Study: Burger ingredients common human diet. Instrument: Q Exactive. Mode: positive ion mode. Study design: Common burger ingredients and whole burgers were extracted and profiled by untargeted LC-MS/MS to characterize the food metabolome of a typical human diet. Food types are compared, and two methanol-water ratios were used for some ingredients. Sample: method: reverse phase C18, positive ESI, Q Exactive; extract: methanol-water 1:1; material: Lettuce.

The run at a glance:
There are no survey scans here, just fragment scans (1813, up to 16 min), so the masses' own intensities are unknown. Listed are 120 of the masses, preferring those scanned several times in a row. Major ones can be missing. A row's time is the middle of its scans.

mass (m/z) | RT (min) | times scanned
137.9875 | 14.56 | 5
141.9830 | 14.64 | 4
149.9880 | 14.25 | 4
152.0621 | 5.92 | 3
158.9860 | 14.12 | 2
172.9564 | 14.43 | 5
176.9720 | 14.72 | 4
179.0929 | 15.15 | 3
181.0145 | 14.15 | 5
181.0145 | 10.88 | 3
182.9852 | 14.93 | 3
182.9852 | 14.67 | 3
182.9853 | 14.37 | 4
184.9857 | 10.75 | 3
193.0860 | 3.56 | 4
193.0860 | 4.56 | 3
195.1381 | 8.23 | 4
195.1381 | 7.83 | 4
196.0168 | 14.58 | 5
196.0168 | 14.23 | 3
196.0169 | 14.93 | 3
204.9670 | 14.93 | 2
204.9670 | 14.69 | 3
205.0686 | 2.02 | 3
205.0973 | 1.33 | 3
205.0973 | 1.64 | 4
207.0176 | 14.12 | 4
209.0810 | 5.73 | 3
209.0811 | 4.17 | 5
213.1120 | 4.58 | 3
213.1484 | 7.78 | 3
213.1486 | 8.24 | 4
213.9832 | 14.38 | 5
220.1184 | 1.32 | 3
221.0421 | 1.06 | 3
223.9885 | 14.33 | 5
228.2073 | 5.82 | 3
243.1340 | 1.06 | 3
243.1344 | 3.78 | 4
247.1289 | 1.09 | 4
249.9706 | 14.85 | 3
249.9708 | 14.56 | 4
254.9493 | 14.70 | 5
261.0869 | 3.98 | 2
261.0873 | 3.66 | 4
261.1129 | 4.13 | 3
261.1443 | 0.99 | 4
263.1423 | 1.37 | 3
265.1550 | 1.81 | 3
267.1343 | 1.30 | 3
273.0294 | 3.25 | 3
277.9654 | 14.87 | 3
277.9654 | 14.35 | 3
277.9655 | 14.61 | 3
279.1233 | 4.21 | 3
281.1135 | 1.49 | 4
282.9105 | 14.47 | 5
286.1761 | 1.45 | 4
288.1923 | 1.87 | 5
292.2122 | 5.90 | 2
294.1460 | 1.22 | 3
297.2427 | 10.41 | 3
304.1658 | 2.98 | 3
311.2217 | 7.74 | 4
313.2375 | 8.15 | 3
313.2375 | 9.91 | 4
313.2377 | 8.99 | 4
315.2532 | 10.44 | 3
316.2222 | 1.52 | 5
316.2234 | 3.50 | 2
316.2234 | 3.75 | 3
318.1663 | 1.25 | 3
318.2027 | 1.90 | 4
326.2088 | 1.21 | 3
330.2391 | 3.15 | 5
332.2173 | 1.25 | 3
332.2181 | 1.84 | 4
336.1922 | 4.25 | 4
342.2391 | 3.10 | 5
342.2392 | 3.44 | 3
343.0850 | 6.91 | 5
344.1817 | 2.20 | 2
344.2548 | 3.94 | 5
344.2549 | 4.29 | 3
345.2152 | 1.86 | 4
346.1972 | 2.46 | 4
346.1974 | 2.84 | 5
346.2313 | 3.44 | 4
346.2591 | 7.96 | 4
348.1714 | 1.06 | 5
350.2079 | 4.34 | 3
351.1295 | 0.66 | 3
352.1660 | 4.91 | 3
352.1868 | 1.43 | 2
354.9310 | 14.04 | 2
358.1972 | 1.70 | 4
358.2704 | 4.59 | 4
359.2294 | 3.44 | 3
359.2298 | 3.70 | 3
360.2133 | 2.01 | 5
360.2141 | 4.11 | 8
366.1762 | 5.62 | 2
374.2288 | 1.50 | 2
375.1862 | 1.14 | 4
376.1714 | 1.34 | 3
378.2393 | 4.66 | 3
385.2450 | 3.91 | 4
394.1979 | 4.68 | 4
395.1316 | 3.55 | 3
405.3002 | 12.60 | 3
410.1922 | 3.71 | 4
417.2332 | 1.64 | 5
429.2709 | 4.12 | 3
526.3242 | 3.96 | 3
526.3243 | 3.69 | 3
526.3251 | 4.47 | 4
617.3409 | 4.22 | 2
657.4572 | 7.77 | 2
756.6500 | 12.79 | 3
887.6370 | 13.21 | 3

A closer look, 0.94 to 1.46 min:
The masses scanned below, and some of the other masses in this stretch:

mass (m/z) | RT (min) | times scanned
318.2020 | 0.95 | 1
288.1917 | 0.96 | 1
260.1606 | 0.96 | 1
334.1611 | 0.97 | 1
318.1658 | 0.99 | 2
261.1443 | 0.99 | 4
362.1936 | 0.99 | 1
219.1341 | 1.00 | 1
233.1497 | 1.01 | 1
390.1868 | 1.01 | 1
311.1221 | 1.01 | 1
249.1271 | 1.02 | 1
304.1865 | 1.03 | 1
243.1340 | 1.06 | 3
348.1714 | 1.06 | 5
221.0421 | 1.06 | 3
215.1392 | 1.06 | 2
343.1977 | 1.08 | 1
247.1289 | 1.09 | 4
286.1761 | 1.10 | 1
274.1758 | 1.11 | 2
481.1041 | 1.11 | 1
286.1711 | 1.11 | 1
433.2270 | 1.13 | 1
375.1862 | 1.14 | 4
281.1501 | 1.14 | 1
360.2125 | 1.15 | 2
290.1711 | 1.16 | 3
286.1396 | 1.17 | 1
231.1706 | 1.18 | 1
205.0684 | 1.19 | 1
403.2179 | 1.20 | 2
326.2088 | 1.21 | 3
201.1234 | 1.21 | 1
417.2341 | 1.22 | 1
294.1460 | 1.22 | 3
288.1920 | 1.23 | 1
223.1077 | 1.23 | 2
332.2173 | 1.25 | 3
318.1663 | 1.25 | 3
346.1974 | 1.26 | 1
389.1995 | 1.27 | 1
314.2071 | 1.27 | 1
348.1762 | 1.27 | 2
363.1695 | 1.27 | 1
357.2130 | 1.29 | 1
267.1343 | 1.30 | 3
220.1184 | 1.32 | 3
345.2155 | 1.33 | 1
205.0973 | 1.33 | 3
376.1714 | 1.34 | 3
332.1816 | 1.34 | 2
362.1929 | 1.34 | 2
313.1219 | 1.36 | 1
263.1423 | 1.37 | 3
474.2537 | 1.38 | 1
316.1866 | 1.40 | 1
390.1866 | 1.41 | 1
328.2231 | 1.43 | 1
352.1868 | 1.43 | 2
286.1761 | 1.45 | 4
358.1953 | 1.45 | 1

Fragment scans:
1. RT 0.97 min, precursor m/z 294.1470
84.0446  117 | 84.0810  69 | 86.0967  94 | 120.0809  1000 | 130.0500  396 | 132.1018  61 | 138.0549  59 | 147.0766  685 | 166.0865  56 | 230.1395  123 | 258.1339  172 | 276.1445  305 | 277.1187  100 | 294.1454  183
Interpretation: Likely formula C14H19N3O4 ([M+H]+, ion C14H20N3O4+). Estimated probability 0.77.
Fragment ions:
  84.0446 = C4H6NO+
  84.0810 = C5H10N+
  86.0967 = C5H12N+
  120.0809 = C8H10N+ (C6H10N2O4 lost)
  130.0500 = C5H8NO3+ (C9H12N2O lost)
  132.1018 = C6H14NO2+ (C8H6N2O2 lost)
  138.0549 = C7H8NO2+ (C7H12N2O2 lost)
  147.0766 = C5H11N2O3+ (C9H9NO lost)
  166.0865 = C9H12NO2+ (C5H8N2O2 lost)
  277.1187 = C14H17N2O4+ (NH3 lost)
  294.1454 = precursor

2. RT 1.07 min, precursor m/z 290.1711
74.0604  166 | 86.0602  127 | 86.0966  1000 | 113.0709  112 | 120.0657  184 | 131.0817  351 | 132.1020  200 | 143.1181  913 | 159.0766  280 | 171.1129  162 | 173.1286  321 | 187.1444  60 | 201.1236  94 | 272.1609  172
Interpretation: Likely formula C12H23N3O5 ([M+H]+, ion C12H24N3O5+). Estimated probability 1.00.
Fragment ions:
  74.0604 = C3H8NO+
  86.0602 = C4H8NO+
  86.0966 = C5H12N+
  113.0709 = C5H9N2O+ (C7H15NO4 lost)
  120.0657 = C4H10NO3+ (C8H14N2O2 lost)
  131.0817 = C5H11N2O2+ (C7H13NO3 lost)
  132.1020 = C6H14NO2+ (C6H10N2O3 lost)
  143.1181 = C7H15N2O+ (C5H9NO4 lost)
  159.0766 = C6H11N2O3+ (C6H13NO2 lost)
  171.1129 = C8H15N2O2+ (C4H9NO3 lost)
  173.1286 = C8H17N2O2+ (C4H7NO3 lost)
  187.1444 = C9H19N2O2+ (C3H5NO3 lost)
  201.1236 = C9H17N2O3+ (C3H7NO2 lost)
  272.1609 = C12H22N3O4+ (H2O lost)

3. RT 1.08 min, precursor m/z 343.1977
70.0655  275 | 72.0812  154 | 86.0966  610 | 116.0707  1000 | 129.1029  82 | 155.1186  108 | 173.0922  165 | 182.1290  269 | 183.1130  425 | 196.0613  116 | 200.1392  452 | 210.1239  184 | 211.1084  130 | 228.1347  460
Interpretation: Likely formula C15H26N4O5 ([M+H]+, ion C15H27N4O5+). Estimated probability 0.94. Class: Polypeptides.
Possible structures for C15H26N4O5 [M+H]+ (probability):
  Leu-Asn-Pro, CC(C)CC(N)C(=O)NC(CC(N)=O)C(=O)N1CCCC1C(=O)O 0.53
  Ile-Asn-Pro, CCC(C)C(N)C(=O)NC(CC(N)=O)C(=O)N1CCCC1C(=O)O 0.08
  none of these 0.39
Fragment ions:
  70.0655 = C4H8N+
  72.0812 = C4H10N+
  86.0966 = C5H12N+
  116.0707 = C5H10NO2+
  129.1029 = C6H13N2O+
  155.1186 = C8H15N2O+ (C7H12N2O4 lost)
  173.0922 = C7H13N2O3+ (C8H14N2O2 lost)
  182.1290 = C9H16N3O+ (C6H11NO4 lost)
  183.1130 = C9H15N2O2+ (C6H12N2O3 lost)
  196.0613 = C9H10NO4+ (C6H17N3O lost)
  200.1392 = C9H18N3O2+ (C6H9NO3 lost)
  210.1239 = C10H16N3O2+ (C5H11NO3 lost)
  211.1084 = C10H15N2O3+ (C5H12N2O2 lost)
  228.1347 = C10H18N3O3+ (C5H9NO2 lost)

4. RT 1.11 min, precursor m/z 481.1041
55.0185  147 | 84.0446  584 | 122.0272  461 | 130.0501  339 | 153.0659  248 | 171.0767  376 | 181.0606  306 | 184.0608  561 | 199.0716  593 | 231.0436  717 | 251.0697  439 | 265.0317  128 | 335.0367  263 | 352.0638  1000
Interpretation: Tentative composition C16H25N4O9S2+. This scan alone may not settle the call. Estimated probability 0.69.
Fragment ions:
  55.0185 = C3H3O+
  84.0446 = C4H6NO+
  122.0272 = C3H8NO2S+
  130.0501 = C5H8NO3+
  153.0659 = C7H9N2O2+
  171.0767 = C7H11N2O3+
  181.0606 = C8H9N2O3+
  184.0608 = C8H10NO4+
  199.0716 = C8H11N2O4+
  265.0317 = C8H13N2O4S2+
  335.0367 = C11H15N2O6S2+ (C5H10N2O3 lost)
  352.0638 = C11H18N3O6S2+ (C5H7NO3 lost)

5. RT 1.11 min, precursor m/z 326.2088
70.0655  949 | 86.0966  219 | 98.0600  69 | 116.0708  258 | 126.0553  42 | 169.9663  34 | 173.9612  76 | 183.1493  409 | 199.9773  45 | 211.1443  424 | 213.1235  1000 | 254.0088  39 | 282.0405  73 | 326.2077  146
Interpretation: Tentatively Ile-Pro-Pro, CCC(C)C(N)C(=O)N1CCCC1C(=O)N1CCCC1C(=O)O or a related isomer (C16H27N3O4, [M+H]+). Estimated probability 0.56.
Fragment ions:
  70.0655 = C4H8N+
  86.0966 = C5H12N+
  98.0600 = C5H8NO+
  116.0708 = C5H10NO2+
  126.0553 = C6H8NO2+
  183.1493 = C10H19N2O+ (C6H9NO3 lost)
  211.1443 = C11H19N2O2+ (C5H9NO2 lost)
  213.1235 = C10H17N2O3+ (C6H11NO lost)
  326.2077 = precursor

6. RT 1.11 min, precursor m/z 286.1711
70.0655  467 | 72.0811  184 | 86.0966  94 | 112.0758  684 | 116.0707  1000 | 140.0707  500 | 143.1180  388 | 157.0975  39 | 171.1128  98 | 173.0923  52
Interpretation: Low-mass fragments fit 143.1180 C7H15N2O+, 86.0966 C5H12N+, 72.0811 C4H10N+, 70.0655 C4H8N+. Possible markers: 70.0655 (proline immonium). No formula scored well. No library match.

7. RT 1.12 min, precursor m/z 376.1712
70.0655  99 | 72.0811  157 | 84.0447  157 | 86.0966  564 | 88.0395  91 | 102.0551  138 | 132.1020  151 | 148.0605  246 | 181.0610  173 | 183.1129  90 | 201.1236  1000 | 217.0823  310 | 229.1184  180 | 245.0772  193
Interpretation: Likely formula C15H25N3O8 ([M+H]+, ion C15H26N3O8+). Estimated probability 0.92.
Possible structures for C15H25N3O8 [M+H]+ (probability):
  Asp-Ile-Glu, CCC(C)C(NC(=O)C(N)CC(=O)O)C(=O)NC(CCC(=O)O)C(=O)O 0.07
  Asp-Leu-Glu, CC(C)CC(NC(=O)C(N)CC(=O)O)C(=O)NC(CCC(=O)O)C(=O)O 0.05
  none of these 0.88
Fragment ions:
  70.0655 = C4H8N+
  72.0811 = C4H10N+
  84.0447 = C4H6NO+
  86.0966 = C5H12N+
  88.0395 = C3H6NO2+
  102.0551 = C4H8NO2+
  132.1020 = C6H14NO2+
  148.0605 = C5H10NO4+
  181.0610 = C8H9N2O3+ (C7H17NO5 lost)
  183.1129 = C9H15N2O2+ (C6H11NO6 lost)
  201.1236 = C9H17N2O3+ (C6H9NO5 lost)
  217.0823 = C8H13N2O5+ (C7H13NO3 lost)
  229.1184 = C10H17N2O4+ (C5H9NO4 lost)
  245.0772 = C9H13N2O6+ (C6H13NO2 lost)

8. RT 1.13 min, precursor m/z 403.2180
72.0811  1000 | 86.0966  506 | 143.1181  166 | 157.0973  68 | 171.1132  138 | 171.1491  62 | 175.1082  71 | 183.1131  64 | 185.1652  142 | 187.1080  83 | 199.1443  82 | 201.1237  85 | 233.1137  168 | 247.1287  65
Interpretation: Likely formula C17H30N4O7 ([M+H]+, ion C17H31N4O7+). Estimated probability 0.87.
Fragment ions:
  72.0811 = C4H10N+
  86.0966 = C5H12N+
  143.1181 = C7H15N2O+
  157.0973 = C7H13N2O2+
  171.1132 = C8H15N2O2+
  171.1491 = C9H19N2O+
  175.1082 = C7H15N2O3+
  183.1131 = C9H15N2O2+
  185.1652 = C10H21N2O+
  187.1080 = C8H15N2O3+
  199.1443 = C10H19N2O2+
  201.1237 = C9H17N2O3+
  233.1137 = C9H17N2O5+ (C8H14N2O2 lost)
  247.1287 = C10H19N2O5+ (C7H12N2O2 lost)

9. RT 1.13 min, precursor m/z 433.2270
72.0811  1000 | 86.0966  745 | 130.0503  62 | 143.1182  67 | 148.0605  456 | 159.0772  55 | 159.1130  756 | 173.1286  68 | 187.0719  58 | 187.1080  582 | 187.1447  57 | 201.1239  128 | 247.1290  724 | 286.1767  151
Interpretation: Low-mass fragments fit 173.1286 C8H17N2O2+, 159.1130 C7H15N2O2+, 159.0772 C6H11N2O3+, 148.0605 C5H10NO4+, 143.1182 C7H15N2O+, 130.0503 C5H8NO3+, 86.0966 C5H12N+, 72.0811 C4H10N+. Possible markers: 86.0966 (leucine or isoleucine immonium). No formula scored well. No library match.

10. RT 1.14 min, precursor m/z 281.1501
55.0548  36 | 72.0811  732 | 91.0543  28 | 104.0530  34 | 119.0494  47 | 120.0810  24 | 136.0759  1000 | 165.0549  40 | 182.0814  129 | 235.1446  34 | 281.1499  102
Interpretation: Tentatively Val-Tyr, CC(C)C(N)C(=O)NC(Cc1ccc(O)cc1)C(=O)O or a related isomer (C14H20N2O4, [M+H]+). Estimated probability 0.69. Class: Carboxylic acids and derivatives.
Possible structures for C14H20N2O4 [M+H]+ (probability):
  Val-Tyr, CC(C)C(N)C(=O)NC(Cc1ccc(O)cc1)C(=O)O 0.22
  Tyrosyl-Valine, CC(C)C(NC(=O)C(N)Cc1ccc(O)cc1)C(=O)O 0.05
  none of these 0.73
Fragment ions:
  72.0811 = C4H10N+
  119.0494 = C8H7O+ (C6H14N2O3 lost)
  136.0759 = C8H10NO+ (C6H11NO3 lost)
  182.0814 = C9H12NO3+ (C5H9NO lost)
  281.1499 = precursor

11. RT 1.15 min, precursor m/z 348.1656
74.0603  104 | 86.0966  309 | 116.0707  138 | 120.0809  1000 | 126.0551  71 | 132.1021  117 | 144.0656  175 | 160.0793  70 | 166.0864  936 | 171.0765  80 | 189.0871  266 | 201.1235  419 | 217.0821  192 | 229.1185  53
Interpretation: Low-mass fragments fit 171.0765 C7H11N2O3+, 144.0656 C6H10NO3+, 132.1021 C6H14NO2+, 126.0551 C6H8NO2+, 120.0809 C8H10N+, 116.0707 C5H10NO2+, 86.0966 C5H12N+, 74.0603 C3H8NO+. Possible markers: 120.0809 (phenylalanine immonium), 86.0966 (leucine or isoleucine immonium). No formula scored well. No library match.

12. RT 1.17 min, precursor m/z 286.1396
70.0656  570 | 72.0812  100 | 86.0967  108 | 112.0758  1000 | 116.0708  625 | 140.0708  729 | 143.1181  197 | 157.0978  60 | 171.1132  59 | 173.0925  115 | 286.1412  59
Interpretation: Likely formula C12H19N3O5 ([M+H]+, ion C12H20N3O5+). Estimated probability 0.95. Class: Carboxylic acids and derivatives.
Possible structures for C12H19N3O5 [M+H]+ (probability):
  CC(=O)N1CCCC1C(=O)NC(CCC(N)=O)C(=O)O (in silico) 0.15
  none of these 0.85
Fragment ions:
  70.0656 = C4H8N+
  72.0812 = C4H10N+
  86.0967 = C5H12N+
  112.0758 = C6H10NO+ (C6H10N2O4 lost)
  116.0708 = C5H10NO2+ (C7H10N2O3 lost)
  140.0708 = C7H10NO2+ (C5H10N2O3 lost)
  143.1181 = C7H15N2O+ (C5H5NO4 lost)
  157.0978 = C7H13N2O2+ (C5H7NO3 lost)
  171.1132 = C8H15N2O2+ (C4H5NO3 lost)
  173.0925 = C7H13N2O3+ (C5H7NO2 lost)
  286.1412 = precursor

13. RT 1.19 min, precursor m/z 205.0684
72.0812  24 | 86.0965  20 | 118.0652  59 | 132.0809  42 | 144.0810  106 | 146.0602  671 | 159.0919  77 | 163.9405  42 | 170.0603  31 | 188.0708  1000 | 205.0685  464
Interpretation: Tentative composition C6H14NaO6+. Much of the strong signal is not assigned to this ion.

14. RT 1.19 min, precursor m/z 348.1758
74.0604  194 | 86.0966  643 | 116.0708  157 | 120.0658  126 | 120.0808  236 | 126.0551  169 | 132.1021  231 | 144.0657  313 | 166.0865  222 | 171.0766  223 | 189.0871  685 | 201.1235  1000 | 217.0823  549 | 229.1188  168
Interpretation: Tentative composition C14H26N3O7+. Estimated probability 0.60.
Fragment ions:
  74.0604 = C3H8NO+
  86.0966 = C5H12N+
  116.0708 = C5H10NO2+
  120.0658 = C4H10NO3+
  120.0808 = C8H10N+
  126.0551 = C6H8NO2+
  132.1021 = C6H14NO2+
  144.0657 = C6H10NO3+
  166.0865 = C9H12NO2+ (C5H14N2O5 lost)
  171.0766 = C7H11N2O3+ (C7H15NO4 lost)
  189.0871 = C7H13N2O4+ (C7H13NO3 lost)
  201.1235 = C9H17N2O3+ (C5H9NO4 lost)
  217.0823 = C8H13N2O5+ (C6H13NO2 lost)
  229.1188 = C10H17N2O4+ (C4H9NO3 lost)

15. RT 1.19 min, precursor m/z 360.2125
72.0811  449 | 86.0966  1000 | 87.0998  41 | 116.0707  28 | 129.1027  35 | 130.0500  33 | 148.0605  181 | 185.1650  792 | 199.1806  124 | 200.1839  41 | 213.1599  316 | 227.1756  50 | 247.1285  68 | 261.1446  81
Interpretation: Likely formula C16H29N3O6 ([M+H]+, ion C16H30N3O6+). Estimated probability 0.97. Class: Polypeptides.
Possible structures for C16H29N3O6 [M+H]+ (probability):
  Leu-Val-Glu, CC(C)CC(N)C(=O)NC(C(=O)NC(CCC(=O)O)C(=O)O)C(C)C 0.18
  Ile-Val-Glu, CCC(C)C(N)C(=O)NC(C(=O)NC(CCC(=O)O)C(=O)O)C(C)C 0.09
  Val-Leu-Glu, CC(C)CC(NC(=O)C(N)C(C)C)C(=O)NC(CCC(=O)O)C(=O)O 0.04
  none of these 0.69
Fragment ions:
  72.0811 = C4H10N+
  86.0966 = C5H12N+
  148.0605 = C5H10NO4+
  185.1650 = C10H21N2O+ (C6H9NO5 lost)
  199.1806 = C11H23N2O+ (C5H7NO5 lost)
  213.1599 = C11H21N2O2+ (C5H9NO4 lost)
  227.1756 = C12H23N2O2+ (C4H7NO4 lost)
  247.1285 = C10H19N2O5+ (C6H11NO lost)
  261.1446 = C11H21N2O5+ (C5H9NO lost)

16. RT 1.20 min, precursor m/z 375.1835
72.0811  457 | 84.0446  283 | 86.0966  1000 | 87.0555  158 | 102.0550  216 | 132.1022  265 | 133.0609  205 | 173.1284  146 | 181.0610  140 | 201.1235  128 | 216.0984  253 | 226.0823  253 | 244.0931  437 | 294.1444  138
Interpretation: Low-mass fragments fit 173.1284 C8H17N2O2+, 132.1022 C6H14NO2+, 102.0550 C4H8NO2+, 87.0555 C3H7N2O+, 86.0966 C5H12N+, 84.0446 C4H6NO+, 72.0811 C4H10N+. Possible markers: 86.0966 (leucine or isoleucine immonium), 84.0446 (glutamate or glutamine fragment). No formula scored well. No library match.

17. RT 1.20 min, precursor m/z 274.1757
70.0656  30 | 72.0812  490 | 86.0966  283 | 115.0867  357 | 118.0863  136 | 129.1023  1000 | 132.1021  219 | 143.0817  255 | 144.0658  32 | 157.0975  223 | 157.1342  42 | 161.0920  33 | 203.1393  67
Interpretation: Tentative composition C12H24N3O4+. This scan alone may not settle the call. Estimated probability 0.70.
Fragment ions:
  72.0812 = C4H10N+
  86.0966 = C5H12N+ (C7H12N2O4 lost)
  115.0867 = C5H11N2O+ (C7H13NO3 lost)
  118.0863 = C5H12NO2+ (C7H12N2O2 lost)
  129.1023 = C6H13N2O+ (C6H11NO3 lost)
  132.1021 = C6H14NO2+ (C6H10N2O2 lost)
  143.0817 = C6H11N2O2+ (C6H13NO2 lost)
  157.0975 = C7H13N2O2+ (C5H11NO2 lost)
  157.1342 = C8H17N2O+ (C4H7NO3 lost)
  203.1393 = C9H19N2O3+ (C3H5NO lost)

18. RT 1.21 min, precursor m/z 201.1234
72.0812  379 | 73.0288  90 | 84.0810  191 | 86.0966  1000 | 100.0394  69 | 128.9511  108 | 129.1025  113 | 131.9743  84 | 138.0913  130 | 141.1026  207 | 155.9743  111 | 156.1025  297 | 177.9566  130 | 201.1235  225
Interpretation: Composition C9H17N2O3+; not identified further. Estimated probability 0.93.
Fragment ions:
  72.0812 = C4H10N+ (C5H7NO3 lost)
  73.0288 = C3H5O2+ (C6H12N2O lost)
  84.0810 = C5H10N+ (C4H7NO3 lost)
  86.0966 = C5H12N+ (C4H5NO3 lost)
  100.0394 = C4H6NO2+ (C5H11NO lost)
  129.1025 = C6H13N2O+ (C3H4O2 lost)
  138.0913 = C8H12NO+ (CH5NO2 lost)
  141.1026 = C7H13N2O+ (C2H4O2 lost)
  156.1025 = C8H14NO2+ (CH3NO lost)
  201.1235 = precursor

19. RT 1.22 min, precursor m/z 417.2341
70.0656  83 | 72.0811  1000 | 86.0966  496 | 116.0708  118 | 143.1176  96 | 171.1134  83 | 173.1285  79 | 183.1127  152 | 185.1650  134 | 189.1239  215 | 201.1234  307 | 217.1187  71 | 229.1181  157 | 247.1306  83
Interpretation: Likely formula C18H32N4O7 ([M+H]+, ion C18H33N4O7+). Estimated probability 0.95.
Fragment ions:
  70.0656 = C4H8N+
  72.0811 = C4H10N+
  86.0966 = C5H12N+
  116.0708 = C5H10NO2+
  143.1176 = C7H15N2O+
  171.1134 = C8H15N2O2+
  173.1285 = C8H17N2O2+
  183.1127 = C9H15N2O2+
  185.1650 = C10H21N2O+
  189.1239 = C8H17N2O3+
  201.1234 = C9H17N2O3+
  217.1187 = C9H17N2O4+
  229.1181 = C10H17N2O4+ (C8H16N2O3 lost)

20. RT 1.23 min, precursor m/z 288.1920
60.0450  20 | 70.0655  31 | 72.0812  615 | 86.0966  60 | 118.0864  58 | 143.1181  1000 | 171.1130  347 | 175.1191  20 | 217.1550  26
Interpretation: [M+H]+ of C13H25N3O4; probably Ala-Val-Val, CC(N)C(=O)NC(C(=O)NC(C(=O)O)C(C)C)C(C)C or a near isomer. Estimated probability 0.70. Class: Polypeptides.
Fragment ions:
  72.0812 = C4H10N+
  86.0966 = C5H12N+
  118.0864 = C5H12NO2+ (C8H14N2O2 lost)
  143.1181 = C7H15N2O+ (C6H11NO3 lost)
  171.1130 = C8H15N2O2+ (C5H11NO2 lost)

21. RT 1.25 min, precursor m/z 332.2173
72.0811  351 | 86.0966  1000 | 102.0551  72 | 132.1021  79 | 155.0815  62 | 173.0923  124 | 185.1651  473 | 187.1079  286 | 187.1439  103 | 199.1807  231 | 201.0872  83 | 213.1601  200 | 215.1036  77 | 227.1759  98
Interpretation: Likely formula C15H29N3O5 ([M+H]+, ion C15H30N3O5+). Estimated probability 0.97. Class: Polypeptides.
Possible structures for C15H29N3O5 [M+H]+ (probability):
  Ile-Ile-Ser, CCC(C)C(N)C(=O)NC(C(=O)NC(CO)C(=O)O)C(C)CC 0.09
  Ile-Leu-Ser, CCC(C)C(N)C(=O)NC(CC(C)C)C(=O)NC(CO)C(=O)O 0.08
  Leu-Ile-Ser, CCC(C)C(NC(=O)C(N)CC(C)C)C(=O)NC(CO)C(=O)O 0.07
  Leu-Leu-Ser, CC(C)CC(N)C(=O)NC(CC(C)C)C(=O)NC(CO)C(=O)O 0.05
  none of these 0.71
Fragment ions:
  72.0811 = C4H10N+
  86.0966 = C5H12N+
  102.0551 = C4H8NO2+
  132.1021 = C6H14NO2+
  155.0815 = C7H11N2O2+ (C8H19NO3 lost)
  173.0923 = C7H13N2O3+ (C8H17NO2 lost)
  185.1651 = C10H21N2O+ (C5H9NO4 lost)
  187.1079 = C8H15N2O3+ (C7H15NO2 lost)
  187.1439 = C9H19N2O2+ (C6H11NO3 lost)
  199.1807 = C11H23N2O+ (C4H7NO4 lost)
  201.0872 = C8H13N2O4+ (C7H17NO lost)
  213.1601 = C11H21N2O2+ (C4H9NO3 lost)
  215.1036 = C9H15N2O4+ (C6H15NO lost)
  227.1759 = C12H23N2O2+ (C3H7NO3 lost)

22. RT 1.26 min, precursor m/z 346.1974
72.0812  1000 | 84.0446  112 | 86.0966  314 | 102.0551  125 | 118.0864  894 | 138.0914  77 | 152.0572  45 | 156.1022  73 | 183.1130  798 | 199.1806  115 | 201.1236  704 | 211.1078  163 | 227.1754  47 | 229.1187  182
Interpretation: Tentatively Glu-Val-Val, CC(C)C(NC(=O)C(NC(=O)C(N)CCC(=O)O)C(C)C)C(=O)O or a related isomer (C15H27N3O6, [M+H]+). Estimated probability 0.59. Class: Polypeptides.
Fragment ions:
  72.0812 = C4H10N+
  84.0446 = C4H6NO+
  86.0966 = C5H12N+
  102.0551 = C4H8NO2+
  118.0864 = C5H12NO2+
  138.0914 = C8H12NO+
  156.1022 = C8H14NO2+ (C7H14N2O4 lost)
  183.1130 = C9H15N2O2+ (C6H13NO4 lost)
  199.1806 = C11H23N2O+ (C4H5NO5 lost)
  201.1236 = C9H17N2O3+ (C6H11NO3 lost)
  211.1078 = C10H15N2O3+ (C5H13NO3 lost)
  227.1754 = C12H23N2O2+ (C3H5NO4 lost)
  229.1187 = C10H17N2O4+ (C5H11NO2 lost)

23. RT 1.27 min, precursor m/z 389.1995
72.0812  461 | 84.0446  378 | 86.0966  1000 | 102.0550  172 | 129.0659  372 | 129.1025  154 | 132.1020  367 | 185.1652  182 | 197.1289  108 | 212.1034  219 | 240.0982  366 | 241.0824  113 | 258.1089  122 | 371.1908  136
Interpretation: Low-mass fragments fit 132.1020 C6H14NO2+, 129.1025 C6H13N2O+, 129.0659 C5H9N2O2+, 102.0550 C4H8NO2+, 86.0966 C5H12N+, 84.0446 C4H6NO+, 72.0812 C4H10N+. Possible markers: 86.0966 (leucine or isoleucine immonium), 84.0446 (glutamate or glutamine fragment). No formula scored well. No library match.

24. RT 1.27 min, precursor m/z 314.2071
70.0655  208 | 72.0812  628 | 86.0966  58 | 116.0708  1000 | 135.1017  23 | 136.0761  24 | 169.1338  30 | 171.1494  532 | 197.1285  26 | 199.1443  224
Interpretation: Tentatively Val-Val-Pro, CC(C)C(N)C(=O)NC(C(=O)N1CCCC1C(=O)O)C(C)C or a related isomer (C15H27N3O4, [M+H]+). Estimated probability 0.61. Class: Carboxylic acids and derivatives.
Fragment ions:
  70.0655 = C4H8N+
  72.0812 = C4H10N+
  86.0966 = C5H12N+
  116.0708 = C5H10NO2+ (C10H18N2O2 lost)
  171.1494 = C9H19N2O+ (C6H9NO3 lost)
  199.1443 = C10H19N2O2+ (C5H9NO2 lost)

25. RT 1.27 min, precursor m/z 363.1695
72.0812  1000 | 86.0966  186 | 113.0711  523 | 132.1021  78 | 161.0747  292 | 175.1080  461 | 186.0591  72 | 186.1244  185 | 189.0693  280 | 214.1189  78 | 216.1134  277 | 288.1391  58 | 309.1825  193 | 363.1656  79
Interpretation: Tentative composition C14H27N4O5S+. Estimated probability 0.52.
Fragment ions:
  72.0812 = C4H10N+
  86.0966 = C5H12N+
  113.0711 = C5H9N2O+
  132.1021 = C6H14NO2+
  161.0747 = C6H13N2OS+
  175.1080 = C7H15N2O3+ (C7H12N2O2S lost)
  186.0591 = C8H12NO2S+ (C6H15N3O3 lost)
  186.1244 = C8H16N3O2+ (C6H11NO3S lost)
  189.0693 = C7H13N2O2S+ (C7H14N2O3 lost)
  214.1189 = C9H16N3O3+ (C5H11NO2S lost)
  216.1134 = C12H14N3O+

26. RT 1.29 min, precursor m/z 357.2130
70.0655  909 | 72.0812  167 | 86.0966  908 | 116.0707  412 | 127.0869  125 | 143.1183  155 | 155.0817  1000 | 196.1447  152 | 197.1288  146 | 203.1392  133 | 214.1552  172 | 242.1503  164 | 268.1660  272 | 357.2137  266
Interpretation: Likely formula C16H28N4O5 ([M+H]+, ion C16H29N4O5+). Estimated probability 0.95. Class: Polypeptides.
Possible structures for C16H28N4O5 [M+H]+ (probability):
  CCC(C)C(NC(=O)CNC(=O)C1CCCN1)C(=O)NC(C)C(=O)O (in silico) 0.08
  CC(C)CC(NC(=O)CNC(=O)C1CCCN1)C(=O)NC(C)C(=O)O (in silico) 0.03
  none of these 0.89
Fragment ions:
  70.0655 = C4H8N+
  72.0812 = C4H10N+
  86.0966 = C5H12N+
  116.0707 = C5H10NO2+
  127.0869 = C6H11N2O+
  143.1183 = C7H15N2O+
  155.0817 = C7H11N2O2+
  196.1447 = C10H18N3O+ (C6H11NO4 lost)
  197.1288 = C10H17N2O2+ (C6H12N2O3 lost)
  203.1392 = C9H19N2O3+ (C7H10N2O2 lost)
  214.1552 = C10H20N3O2+ (C6H9NO3 lost)
  242.1503 = C11H20N3O3+ (C5H9NO2 lost)
  268.1660 = C13H22N3O3+ (C3H7NO2 lost)
  357.2137 = precursor

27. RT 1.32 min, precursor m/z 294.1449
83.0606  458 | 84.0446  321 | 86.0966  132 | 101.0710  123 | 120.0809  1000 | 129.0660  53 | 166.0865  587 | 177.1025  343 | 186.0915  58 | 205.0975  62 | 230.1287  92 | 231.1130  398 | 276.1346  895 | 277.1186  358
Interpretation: Tentatively Gln-Phe, NC(=O)CCC(N)C(=O)NC(Cc1ccccc1)C(=O)O or a related isomer (C14H19N3O4, [M+H]+). Estimated probability 0.68. Class: Carboxylic acids and derivatives.
Fragment ions:
  83.0606 = C4H7N2+
  84.0446 = C4H6NO+
  86.0966 = C5H12N+
  101.0710 = C4H9N2O+ (C10H11NO3 lost)
  120.0809 = C8H10N+ (C6H10N2O4 lost)
  129.0660 = C5H9N2O2+ (C9H11NO2 lost)
  166.0865 = C9H12NO2+ (C5H8N2O2 lost)
  177.1025 = C10H13N2O+ (C4H7NO3 lost)
  186.0915 = C12H12NO+ (C2H8N2O3 lost)
  205.0975 = C11H13N2O2+ (C3H7NO2 lost)
  230.1287 = C13H16N3O+ (CH2O2 + H2O lost)
  231.1130 = C13H15N2O2+ (CH5NO2 lost)
  276.1346 = C14H18N3O3+ (H2O lost)
  277.1186 = C14H17N2O4+ (NH3 lost)

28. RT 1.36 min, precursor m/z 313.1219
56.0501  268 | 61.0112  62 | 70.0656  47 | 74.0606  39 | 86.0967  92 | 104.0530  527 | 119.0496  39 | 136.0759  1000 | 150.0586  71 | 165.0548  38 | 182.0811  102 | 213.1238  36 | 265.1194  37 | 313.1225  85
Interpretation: [M+H]+ of C14H20N2O4S; probably Methionyl-tyrosine, CSCCC(N)C(=O)NC(Cc1ccc(O)cc1)C(=O)O or a near isomer. Estimated probability 0.74.
Fragment ions:
  56.0501 = C3H6N+
  61.0112 = C2H5S+
  70.0656 = C4H8N+
  86.0967 = C5H12N+
  104.0530 = C4H10NS+
  136.0759 = C8H10NO+ (C6H11NO3S lost)
  150.0586 = C5H12NO2S+ (C9H9NO2 lost)
  182.0811 = C9H12NO3+ (C5H9NOS lost)
  313.1225 = precursor

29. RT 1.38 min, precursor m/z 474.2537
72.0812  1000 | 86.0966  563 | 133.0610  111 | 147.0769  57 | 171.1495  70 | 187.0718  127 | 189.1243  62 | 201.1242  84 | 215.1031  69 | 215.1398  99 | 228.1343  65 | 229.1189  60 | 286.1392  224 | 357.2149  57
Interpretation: Low-mass fragments fit 171.1495 C9H19N2O+, 147.0769 C5H11N2O3+, 86.0966 C5H12N+, 72.0812 C4H10N+. Possible markers: 86.0966 (leucine or isoleucine immonium). No formula scored well. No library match.

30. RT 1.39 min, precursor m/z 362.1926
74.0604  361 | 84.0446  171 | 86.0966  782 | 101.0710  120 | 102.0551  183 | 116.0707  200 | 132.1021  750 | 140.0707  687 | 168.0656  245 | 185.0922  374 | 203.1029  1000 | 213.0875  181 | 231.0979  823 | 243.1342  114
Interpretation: Likely formula C15H27N3O7 ([M+H]+, ion C15H28N3O7+). Estimated probability 0.98. Class: Polypeptides.
Possible structures for C15H27N3O7 [M+H]+ (probability):
  Thr-Glu-Leu, CC(C)CC(NC(=O)C(CCC(=O)O)NC(=O)C(N)C(C)O)C(=O)O 0.25
  Thr-Glu-Ile, CCC(C)C(NC(=O)C(CCC(=O)O)NC(=O)C(N)C(C)O)C(=O)O 0.09
  none of these 0.66
Fragment ions:
  74.0604 = C3H8NO+
  84.0446 = C4H6NO+
  86.0966 = C5H12N+
  101.0710 = C4H9N2O+
  102.0551 = C4H8NO2+
  116.0707 = C5H10NO2+
  132.1021 = C6H14NO2+
  140.0707 = C7H10NO2+
  168.0656 = C8H10NO3+ (C7H18N2O4 lost)
  185.0922 = C8H13N2O3+ (C7H15NO4 lost)
  203.1029 = C8H15N2O4+ (C7H13NO3 lost)
  213.0875 = C9H13N2O4+ (C6H15NO3 lost)
  231.0979 = C9H15N2O5+ (C6H13NO2 lost)
  243.1342 = C11H19N2O4+ (C4H9NO3 lost)

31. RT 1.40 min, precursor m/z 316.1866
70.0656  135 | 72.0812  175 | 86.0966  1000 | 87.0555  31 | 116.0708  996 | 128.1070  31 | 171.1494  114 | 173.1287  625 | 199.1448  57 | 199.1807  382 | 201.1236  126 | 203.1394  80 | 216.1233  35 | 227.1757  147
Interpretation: Likely formula C14H25N3O5 ([M+H]+, ion C14H26N3O5+). Estimated probability 0.99. Class: Carboxylic acids and derivatives.
Possible structures for C14H25N3O5 [M+H]+ (probability):
  Ser-Ile-Pro, CCC(C)C(NC(=O)C(N)CO)C(=O)N1CCCC1C(=O)O 0.17
  Ser-Leu-Pro, CC(C)CC(NC(=O)C(N)CO)C(=O)N1CCCC1C(=O)O 0.05
  Ile-Ser-Pro, CCC(C)C(N)C(=O)NC(CO)C(=O)N1CCCC1C(=O)O 0.05
  none of these 0.73
Fragment ions:
  70.0656 = C4H8N+
  72.0812 = C4H10N+
  86.0966 = C5H12N+
  116.0708 = C5H10NO2+
  171.1494 = C9H19N2O+ (C5H7NO4 lost)
  173.1287 = C8H17N2O2+ (C6H9NO3 lost)
  199.1448 = C10H19N2O2+ (C4H7NO3 lost)
  199.1807 = C11H23N2O+ (C3H3NO4 lost)
  201.1236 = C9H17N2O3+ (C5H9NO2 lost)
  203.1394 = C9H19N2O3+ (C5H7NO2 lost)
  227.1757 = C12H23N2O2+ (C2H3NO3 lost)

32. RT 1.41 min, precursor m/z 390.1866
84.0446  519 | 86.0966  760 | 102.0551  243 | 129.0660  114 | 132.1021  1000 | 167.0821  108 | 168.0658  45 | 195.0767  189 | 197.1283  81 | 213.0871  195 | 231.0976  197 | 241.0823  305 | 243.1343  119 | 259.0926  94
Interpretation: Tentatively Glu-Glu-Leu, CC(C)CC(NC(=O)C(CCC(=O)O)NC(=O)C(N)CCC(=O)O)C(=O)O or a related isomer (C16H27N3O8, [M+H]+). Estimated probability 0.52.
Possible structures for C16H27N3O8 [M+H]+ (probability):
  Glu-Glu-Leu, CC(C)CC(NC(=O)C(CCC(=O)O)NC(=O)C(N)CCC(=O)O)C(=O)O 0.34
  Glu-Glu-Ile, CCC(C)C(NC(=O)C(CCC(=O)O)NC(=O)C(N)CCC(=O)O)C(=O)O 0.10
  none of these 0.56
Fragment ions:
  84.0446 = C4H6NO+
  86.0966 = C5H12N+
  102.0551 = C4H8NO2+
  129.0660 = C5H9N2O2+
  132.1021 = C6H14NO2+
  167.0821 = C8H11N2O2+
  168.0658 = C8H10NO3+
  195.0767 = C9H11N2O3+ (C7H17NO5 lost)
  197.1283 = C10H17N2O2+ (C6H11NO6 lost)
  213.0871 = C9H13N2O4+ (C7H15NO4 lost)
  231.0976 = C9H15N2O5+ (C7H13NO3 lost)
  241.0823 = C10H13N2O5+ (C6H15NO3 lost)
  243.1343 = C11H19N2O4+ (C5H9NO4 lost)
  259.0926 = C10H15N2O6+ (C6H13NO2 lost)

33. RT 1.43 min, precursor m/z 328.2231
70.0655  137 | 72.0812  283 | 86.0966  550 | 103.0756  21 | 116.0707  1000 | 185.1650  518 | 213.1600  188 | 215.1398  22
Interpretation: Likely formula C16H29N3O4 ([M+H]+, ion C16H30N3O4+). Estimated probability 0.99. Class: Carboxylic acids and derivatives.
Possible structures for C16H29N3O4 [M+H]+ (probability):
  Ile-Val-Pro, CCC(C)C(N)C(=O)NC(C(=O)N1CCCC1C(=O)O)C(C)C 0.10
  Val-Ile-Pro, CCC(C)C(NC(=O)C(N)C(C)C)C(=O)N1CCCC1C(=O)O 0.08
  Leu-Val-Pro, CC(C)CC(N)C(=O)NC(C(=O)N1CCCC1C(=O)O)C(C)C 0.06
  Val-Leu-Pro, CC(C)CC(NC(=O)C(N)C(C)C)C(=O)N1CCCC1C(=O)O 0.04
  none of these 0.72
Fragment ions:
  70.0655 = C4H8N+
  72.0812 = C4H10N+
  86.0966 = C5H12N+
  116.0707 = C5H10NO2+
  185.1650 = C10H21N2O+ (C6H9NO3 lost)
  213.1600 = C11H21N2O2+ (C5H9NO2 lost)

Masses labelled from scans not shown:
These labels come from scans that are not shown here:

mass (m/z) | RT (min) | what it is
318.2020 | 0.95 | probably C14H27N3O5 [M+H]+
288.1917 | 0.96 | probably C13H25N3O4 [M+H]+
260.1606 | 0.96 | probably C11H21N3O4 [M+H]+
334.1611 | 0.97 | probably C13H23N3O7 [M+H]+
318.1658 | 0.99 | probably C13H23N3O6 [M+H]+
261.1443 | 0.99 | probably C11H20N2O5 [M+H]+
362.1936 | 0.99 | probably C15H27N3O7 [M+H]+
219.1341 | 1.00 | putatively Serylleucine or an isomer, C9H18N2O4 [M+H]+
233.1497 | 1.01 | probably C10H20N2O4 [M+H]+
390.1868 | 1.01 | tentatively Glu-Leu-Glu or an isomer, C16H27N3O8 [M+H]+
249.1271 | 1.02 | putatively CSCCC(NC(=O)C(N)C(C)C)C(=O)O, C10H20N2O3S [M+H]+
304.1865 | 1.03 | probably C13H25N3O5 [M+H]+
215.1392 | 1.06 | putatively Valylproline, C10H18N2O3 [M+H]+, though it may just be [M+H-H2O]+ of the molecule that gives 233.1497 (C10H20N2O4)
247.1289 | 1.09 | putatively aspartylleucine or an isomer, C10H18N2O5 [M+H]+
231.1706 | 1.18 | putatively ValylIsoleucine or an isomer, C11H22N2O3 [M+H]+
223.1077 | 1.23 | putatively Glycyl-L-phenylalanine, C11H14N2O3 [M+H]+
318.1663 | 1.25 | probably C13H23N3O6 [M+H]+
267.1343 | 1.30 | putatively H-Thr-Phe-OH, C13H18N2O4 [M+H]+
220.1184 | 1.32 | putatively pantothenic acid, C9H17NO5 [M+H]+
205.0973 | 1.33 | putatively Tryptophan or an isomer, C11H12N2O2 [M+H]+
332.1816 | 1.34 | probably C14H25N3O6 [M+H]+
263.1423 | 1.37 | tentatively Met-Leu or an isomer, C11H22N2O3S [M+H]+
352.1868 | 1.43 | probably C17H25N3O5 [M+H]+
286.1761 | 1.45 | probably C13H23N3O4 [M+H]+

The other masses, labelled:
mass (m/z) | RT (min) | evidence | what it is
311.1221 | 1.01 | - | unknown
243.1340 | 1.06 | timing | probably [M+H-H2O]+ of the molecule that gives 261.1443 (C11H20N2O5)
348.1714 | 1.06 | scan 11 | unknown
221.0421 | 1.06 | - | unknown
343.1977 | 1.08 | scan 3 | probably C15H26N4O5 [M+H]+
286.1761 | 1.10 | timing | probably [M+H-H2O]+ of the molecule that gives 304.1865 (C13H25N3O5)
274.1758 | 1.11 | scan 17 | tentatively C12H24N3O4+
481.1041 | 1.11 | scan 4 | tentatively C16H25N4O9S2+
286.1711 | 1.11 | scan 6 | unknown
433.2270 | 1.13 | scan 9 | unknown
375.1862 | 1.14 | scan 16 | unknown
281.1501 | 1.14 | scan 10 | tentatively Val-Tyr or an isomer, C14H20N2O4 [M+H]+
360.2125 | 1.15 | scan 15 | probably C16H29N3O6 [M+H]+
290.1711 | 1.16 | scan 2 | probably C12H23N3O5 [M+H]+
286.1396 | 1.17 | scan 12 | probably C12H19N3O5 [M+H]+
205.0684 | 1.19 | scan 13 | tentatively C6H14NaO6+ (the spectrum may be mixed)
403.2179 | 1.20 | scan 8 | probably C17H30N4O7 [M+H]+
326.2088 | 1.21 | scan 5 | tentatively Ile-Pro-Pro or an isomer, C16H27N3O4 [M+H]+
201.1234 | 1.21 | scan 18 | C9H17N2O3+
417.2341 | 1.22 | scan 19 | probably C18H32N4O7 [M+H]+
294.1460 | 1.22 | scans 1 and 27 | tentatively Gln-Phe or an isomer, C14H19N3O4 [M+H]+
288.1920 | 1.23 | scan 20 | likely Ala-Val-Val or an isomer, C13H25N3O4 [M+H]+
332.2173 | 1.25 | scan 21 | probably C15H29N3O5 [M+H]+
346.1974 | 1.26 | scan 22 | tentatively Glu-Val-Val or an isomer, C15H27N3O6 [M+H]+
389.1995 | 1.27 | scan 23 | unknown
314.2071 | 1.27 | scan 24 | tentatively Val-Val-Pro or an isomer, C15H27N3O4 [M+H]+
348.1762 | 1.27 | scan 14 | tentatively C14H26N3O7+
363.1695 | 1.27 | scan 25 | tentatively C14H27N4O5S+
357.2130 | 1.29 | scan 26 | probably C16H28N4O5 [M+H]+
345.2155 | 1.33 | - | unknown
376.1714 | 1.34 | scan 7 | probably C15H25N3O8 [M+H]+
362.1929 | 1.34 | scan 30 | probably C15H27N3O7 [M+H]+
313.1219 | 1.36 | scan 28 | likely Methionyl-tyrosine or an isomer, C14H20N2O4S [M+H]+
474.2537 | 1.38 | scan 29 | unknown
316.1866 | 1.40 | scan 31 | probably C14H25N3O5 [M+H]+
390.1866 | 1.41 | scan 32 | tentatively Glu-Glu-Leu or an isomer, C16H27N3O8 [M+H]+
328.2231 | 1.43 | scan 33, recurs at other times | probably C16H29N3O4 [M+H]+ (perhaps background, or a peak's tail)
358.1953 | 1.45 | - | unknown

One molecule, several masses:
- At 0.99 min, 2 masses probably come from one molecule, C11H20N2O5: 261.1443 [M+H]+ and 243.1340 [M+H-H2O]+.
- At 1.03 min, 2 masses probably come from one molecule, C13H25N3O5: 304.1865 [M+H]+ and 286.1761 [M+H-H2O]+.